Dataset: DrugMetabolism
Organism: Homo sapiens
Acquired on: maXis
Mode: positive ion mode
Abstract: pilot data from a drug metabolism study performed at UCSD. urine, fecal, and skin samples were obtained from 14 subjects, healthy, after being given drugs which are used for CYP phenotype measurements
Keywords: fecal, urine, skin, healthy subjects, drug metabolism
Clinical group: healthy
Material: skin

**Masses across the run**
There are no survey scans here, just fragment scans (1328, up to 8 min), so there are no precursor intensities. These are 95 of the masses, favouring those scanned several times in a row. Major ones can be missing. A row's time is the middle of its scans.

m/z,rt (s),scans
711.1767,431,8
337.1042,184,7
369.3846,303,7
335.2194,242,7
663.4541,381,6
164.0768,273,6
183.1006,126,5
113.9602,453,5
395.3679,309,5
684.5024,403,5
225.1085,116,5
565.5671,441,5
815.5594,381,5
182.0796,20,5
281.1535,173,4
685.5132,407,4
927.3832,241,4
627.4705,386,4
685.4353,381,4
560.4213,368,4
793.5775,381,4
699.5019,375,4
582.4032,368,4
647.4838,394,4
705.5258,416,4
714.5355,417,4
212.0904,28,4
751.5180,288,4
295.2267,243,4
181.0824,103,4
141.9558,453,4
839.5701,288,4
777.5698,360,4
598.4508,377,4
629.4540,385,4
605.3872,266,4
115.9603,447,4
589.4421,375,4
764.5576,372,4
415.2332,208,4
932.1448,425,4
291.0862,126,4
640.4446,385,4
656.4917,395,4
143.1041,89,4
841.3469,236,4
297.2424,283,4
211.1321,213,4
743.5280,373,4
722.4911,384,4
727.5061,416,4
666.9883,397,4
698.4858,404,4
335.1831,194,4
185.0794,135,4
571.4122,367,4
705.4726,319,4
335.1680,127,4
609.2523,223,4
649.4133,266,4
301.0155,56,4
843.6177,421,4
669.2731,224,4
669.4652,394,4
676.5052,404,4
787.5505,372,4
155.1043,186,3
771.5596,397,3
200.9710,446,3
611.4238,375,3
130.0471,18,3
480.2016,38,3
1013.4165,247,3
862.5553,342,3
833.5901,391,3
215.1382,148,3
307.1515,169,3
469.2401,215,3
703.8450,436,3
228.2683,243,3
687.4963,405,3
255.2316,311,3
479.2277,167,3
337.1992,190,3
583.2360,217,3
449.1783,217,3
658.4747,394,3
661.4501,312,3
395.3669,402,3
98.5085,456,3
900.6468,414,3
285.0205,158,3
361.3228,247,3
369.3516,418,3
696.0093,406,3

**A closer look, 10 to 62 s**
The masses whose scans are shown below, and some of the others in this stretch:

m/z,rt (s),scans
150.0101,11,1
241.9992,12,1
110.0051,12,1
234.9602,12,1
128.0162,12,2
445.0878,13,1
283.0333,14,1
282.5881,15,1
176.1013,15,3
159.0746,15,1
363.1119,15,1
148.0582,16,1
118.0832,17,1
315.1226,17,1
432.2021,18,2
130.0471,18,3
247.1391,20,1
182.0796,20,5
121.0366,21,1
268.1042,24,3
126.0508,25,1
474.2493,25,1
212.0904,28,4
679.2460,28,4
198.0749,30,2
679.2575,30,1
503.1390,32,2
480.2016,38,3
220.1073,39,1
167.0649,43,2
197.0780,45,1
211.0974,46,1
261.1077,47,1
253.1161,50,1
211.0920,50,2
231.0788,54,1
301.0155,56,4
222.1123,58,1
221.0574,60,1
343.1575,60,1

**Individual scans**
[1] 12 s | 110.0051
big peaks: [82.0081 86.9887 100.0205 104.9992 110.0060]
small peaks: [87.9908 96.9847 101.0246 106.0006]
Best ion formula, uncertain: C5H4NS+. This ion alone may not settle the call. Much of the strong signal is not assigned to this ion.

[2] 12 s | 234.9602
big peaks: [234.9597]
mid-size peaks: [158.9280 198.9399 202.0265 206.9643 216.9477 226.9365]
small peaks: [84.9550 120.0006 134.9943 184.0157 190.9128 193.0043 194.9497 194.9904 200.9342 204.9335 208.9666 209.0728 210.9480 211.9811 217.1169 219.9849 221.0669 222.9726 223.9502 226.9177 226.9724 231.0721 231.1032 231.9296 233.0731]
Best ion formula, uncertain: C7H8BrO4+. This scan alone may not settle the call.

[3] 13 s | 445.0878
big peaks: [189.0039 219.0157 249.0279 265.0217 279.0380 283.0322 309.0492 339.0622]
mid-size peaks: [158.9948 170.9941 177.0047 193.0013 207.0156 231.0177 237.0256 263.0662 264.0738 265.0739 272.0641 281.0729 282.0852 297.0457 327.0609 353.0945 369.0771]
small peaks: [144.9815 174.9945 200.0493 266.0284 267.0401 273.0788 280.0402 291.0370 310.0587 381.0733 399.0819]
Reads as metal adduct ion. Estimated probability 0.86.

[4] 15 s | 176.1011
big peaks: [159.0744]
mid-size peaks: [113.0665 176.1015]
Tentatively Citrulline, NC(=O)NCCCC(N)C(=O)O (C6H13N3O3, [M+H]+). Estimated probability 0.65. Likely class: Carboxylic acids and derivatives. This scan alone may not settle the call.
Possible structures for C6H13N3O3 [M+H]+ (probability):
- Citrulline, NC(=O)NCCCC(N)C(=O)O 0.65
- other 0.35
Peak assignments:
- 159.0744 = C6H11N2O3+ (NH3 lost)
- 176.1015 = C6H14N3O3+ (precursor)

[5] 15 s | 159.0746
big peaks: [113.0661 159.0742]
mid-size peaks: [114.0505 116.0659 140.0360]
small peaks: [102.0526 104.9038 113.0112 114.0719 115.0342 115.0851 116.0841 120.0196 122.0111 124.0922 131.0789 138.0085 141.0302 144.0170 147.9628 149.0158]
Comes out with scan 4, and together they fit one molecule, C6H13N3O3, as [M+H]+ there and [M+H-NH3]+ here. Without that clue: Losses from the precursor: CO to 131.0789, CO2 to 115.0851. Small ions: 115.0851 C5H11N2O+. No formula scored well. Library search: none.

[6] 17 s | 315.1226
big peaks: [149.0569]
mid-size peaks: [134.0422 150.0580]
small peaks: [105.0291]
Best ion formula, uncertain: C18H19O5+. This scan alone may not settle the call. Much of the strong signal is not assigned to this ion.

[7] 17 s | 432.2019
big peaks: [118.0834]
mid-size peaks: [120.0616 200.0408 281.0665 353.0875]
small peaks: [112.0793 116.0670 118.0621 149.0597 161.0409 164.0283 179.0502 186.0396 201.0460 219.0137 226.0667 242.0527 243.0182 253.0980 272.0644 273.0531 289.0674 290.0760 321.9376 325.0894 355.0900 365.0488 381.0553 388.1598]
Best ion formula, uncertain: C23H30NO7+. This scan alone may not settle the call.

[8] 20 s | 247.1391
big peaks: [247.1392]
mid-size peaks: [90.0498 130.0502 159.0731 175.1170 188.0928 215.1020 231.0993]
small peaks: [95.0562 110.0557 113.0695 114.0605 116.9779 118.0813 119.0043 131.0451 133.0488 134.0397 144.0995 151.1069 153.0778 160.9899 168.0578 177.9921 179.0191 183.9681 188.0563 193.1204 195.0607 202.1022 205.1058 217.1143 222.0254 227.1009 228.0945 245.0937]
Best ion formula, uncertain: C9H19N4O4+. This scan alone may not settle the call.

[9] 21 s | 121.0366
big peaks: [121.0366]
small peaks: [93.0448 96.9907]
Best ion formula, uncertain: C4H6N2NaO+. This ion alone may not settle the call.

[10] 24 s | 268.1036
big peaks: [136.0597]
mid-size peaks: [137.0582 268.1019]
Likely formula C10H13N5O4 ([M+H]+, ion C10H14N5O4+). Estimated probability 0.76. Likely class: Purine nucleosides.
Possible structures for C10H13N5O4 [M+H]+ (probability):
- Adenosine, Nc1ncnc2c1ncn2C1OC(CO)C(O)C1O 0.13
- 2-(hydroxymethyl)-5-(2-imino-1H-purin-9-yl)oxolane-3,4-diol, N=c1nc2c(c[nH]1)ncn2C1OC(CO)C(O)C1O 0.03
- other 0.84

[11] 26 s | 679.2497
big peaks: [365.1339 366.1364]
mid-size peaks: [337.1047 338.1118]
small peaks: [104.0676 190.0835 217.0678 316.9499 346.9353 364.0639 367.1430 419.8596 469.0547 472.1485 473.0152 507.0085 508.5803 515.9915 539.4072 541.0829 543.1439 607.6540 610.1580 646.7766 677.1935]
Formula candidates: C33H44O13P+, score 0.08. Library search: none.

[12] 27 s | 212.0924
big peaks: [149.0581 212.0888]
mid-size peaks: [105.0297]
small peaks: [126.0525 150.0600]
Likely formula C10H10O4 ([M+NH4]+, ion C10H14NO4+). Estimated probability 0.76.
Possible structures for C10H10O4 [M+NH4]+ (probability):
- 2-formyloxyethyl benzoate, O=COCCOC(=O)c1ccccc1 (in silico) 0.19
- other 0.81
Peak assignments:
- 149.0581 = C9H9O2+ (CH5NO2 lost)
- 212.0888 = C10H14NO4+ (precursor)

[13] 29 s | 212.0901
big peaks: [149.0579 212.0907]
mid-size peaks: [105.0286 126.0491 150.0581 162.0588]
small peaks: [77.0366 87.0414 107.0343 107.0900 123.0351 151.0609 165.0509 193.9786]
Likely formula C10H10O4 ([M+NH4]+, ion C10H14NO4+). Estimated probability 0.75.
Possible structures for C10H10O4 [M+NH4]+ (probability):
- 2-formyloxyethyl benzoate, O=COCCOC(=O)c1ccccc1 (in silico) 0.19
- other 0.81
Peak assignments:
- 77.0366 = C6H5+ (C4H9NO4 lost)
- 149.0579 = C9H9O2+ (CH5NO2 lost)
- 212.0907 = C10H14NO4+ (precursor)

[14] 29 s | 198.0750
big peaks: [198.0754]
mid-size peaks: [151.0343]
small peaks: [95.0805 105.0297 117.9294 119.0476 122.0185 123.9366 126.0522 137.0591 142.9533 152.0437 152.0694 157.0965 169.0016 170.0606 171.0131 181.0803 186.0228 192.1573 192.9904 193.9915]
Composition C9H12NO4+; not identified further. This scan alone may not settle the call.

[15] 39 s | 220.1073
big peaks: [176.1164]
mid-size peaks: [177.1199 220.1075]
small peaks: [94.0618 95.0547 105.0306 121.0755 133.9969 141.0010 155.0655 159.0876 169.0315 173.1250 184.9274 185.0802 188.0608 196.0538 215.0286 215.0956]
Losses from the precursor: CO2 to 176.1164. Formula candidates: C11H14N3O2+, score 0.16. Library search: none.

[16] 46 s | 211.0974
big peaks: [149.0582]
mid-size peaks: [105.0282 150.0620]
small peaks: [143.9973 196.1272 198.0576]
Likely 2-(2-Hydroxyethoxy)ethyl benzoate, O=C(OCCOCCO)c1ccccc1 (C11H14O4, [M+H]+). Estimated probability 0.77. Likely class: Benzene and substituted derivatives. This scan alone may not settle the call.
Possible structures for C11H14O4 [M+H]+ (probability):
- 2-(2-Hydroxyethoxy)ethyl benzoate, O=C(OCCOCCO)c1ccccc1 0.77
- other 0.23
Peak assignments:
- 149.0582 = C9H9O2+ (C2H6O2 lost)

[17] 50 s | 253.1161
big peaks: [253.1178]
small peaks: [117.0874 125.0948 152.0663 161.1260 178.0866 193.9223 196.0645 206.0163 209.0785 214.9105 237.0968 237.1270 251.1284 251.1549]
Best ion formula, uncertain: C12H17N2O4+. This scan alone may not settle the call.

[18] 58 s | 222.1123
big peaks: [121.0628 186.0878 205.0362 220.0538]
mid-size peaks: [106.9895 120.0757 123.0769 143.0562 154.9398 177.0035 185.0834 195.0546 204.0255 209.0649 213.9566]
Composition C12H16NO3+; not identified further. This scan alone may not settle the call.

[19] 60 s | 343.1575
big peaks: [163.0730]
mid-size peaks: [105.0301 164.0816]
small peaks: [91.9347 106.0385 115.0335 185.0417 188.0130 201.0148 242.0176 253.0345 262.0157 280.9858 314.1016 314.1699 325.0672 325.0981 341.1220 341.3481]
Tentatively Di(propylene glycol) dibenzoate, CC(COCC(C)OC(=O)c1ccccc1)OC(=O)c1ccccc1 (C20H22O5, [M+H]+). Estimated probability 0.57. Likely class: Benzene and substituted derivatives. This scan alone may not settle the call.
Possible structures for C20H22O5 [M+H]+ (probability):
- Di(propylene glycol) dibenzoate, CC(COCC(C)OC(=O)c1ccccc1)OC(=O)c1ccccc1 0.57
- 2-(2-benzoyloxypropoxy)propyl benzoate, CC(COC(=O)c1ccccc1)OCC(C)OC(=O)c1ccccc1 0.10
- 3-(3-benzoyloxypropoxy)propyl benzoate, O=C(OCCCOCCCOC(=O)c1ccccc1)c1ccccc1 0.09
- 2-(1-benzoyloxypropan-2-yloxy)propyl benzoate, CC(COC(=O)c1ccccc1)OC(C)COC(=O)c1ccccc1 0.08
- other 0.16
Peak assignments:
- 163.0730 = C10H11O2+ (C10H12O3 lost)
- 185.0417 = C8H9O5+ (C12H14 lost)

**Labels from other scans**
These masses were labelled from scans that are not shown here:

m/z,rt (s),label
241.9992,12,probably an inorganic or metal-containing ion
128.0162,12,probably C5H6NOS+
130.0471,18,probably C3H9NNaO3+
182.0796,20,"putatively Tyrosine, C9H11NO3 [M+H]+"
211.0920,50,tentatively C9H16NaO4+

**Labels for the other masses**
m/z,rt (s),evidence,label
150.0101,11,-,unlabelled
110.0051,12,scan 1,tentatively C5H4NS+ (the spectrum may be mixed)
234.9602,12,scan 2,tentatively C7H8BrO4+
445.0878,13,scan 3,probably a metal adduct ion
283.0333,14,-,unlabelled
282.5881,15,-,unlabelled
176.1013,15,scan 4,"tentatively Citrulline, C6H13N3O3 [M+H]+"
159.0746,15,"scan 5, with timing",probably [M+H-NH3]+ of the molecule that gives 176.1013 (tentatively Citrulline)
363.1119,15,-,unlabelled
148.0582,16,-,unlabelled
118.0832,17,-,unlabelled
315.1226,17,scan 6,tentatively C18H19O5+ (the spectrum may be mixed)
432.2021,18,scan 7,tentatively C23H30NO7+
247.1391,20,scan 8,tentatively C9H19N4O4+
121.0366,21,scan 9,tentatively C4H6N2NaO+
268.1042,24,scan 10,probably C10H13N5O4 [M+H]+
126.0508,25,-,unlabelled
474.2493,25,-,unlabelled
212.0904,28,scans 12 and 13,probably C10H10O4 [M+NH4]+
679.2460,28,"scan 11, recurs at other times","unlabelled (perhaps background, or a peak's tail)"
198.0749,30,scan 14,probably C9H12NO4+
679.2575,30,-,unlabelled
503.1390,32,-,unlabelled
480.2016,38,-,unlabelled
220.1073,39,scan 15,unlabelled
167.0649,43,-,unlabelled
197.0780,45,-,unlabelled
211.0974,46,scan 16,"likely 2-(2-Hydroxyethoxy)ethyl benzoate, C11H14O4 [M+H]+, usually a lab contaminant"
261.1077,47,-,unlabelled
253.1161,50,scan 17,tentatively C12H17N2O4+
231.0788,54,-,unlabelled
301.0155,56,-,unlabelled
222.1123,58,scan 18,probably C12H16NO3+
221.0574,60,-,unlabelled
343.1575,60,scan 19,"tentatively Di(propylene glycol) dibenzoate, C20H22O5 [M+H]+, usually a lab contaminant"

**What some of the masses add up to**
- At 15 s, 2 masses probably come from one molecule, tentatively Citrulline (C6H13N3O3): 176.1013 [M+H]+ and 159.0746 [M+H-NH3]+.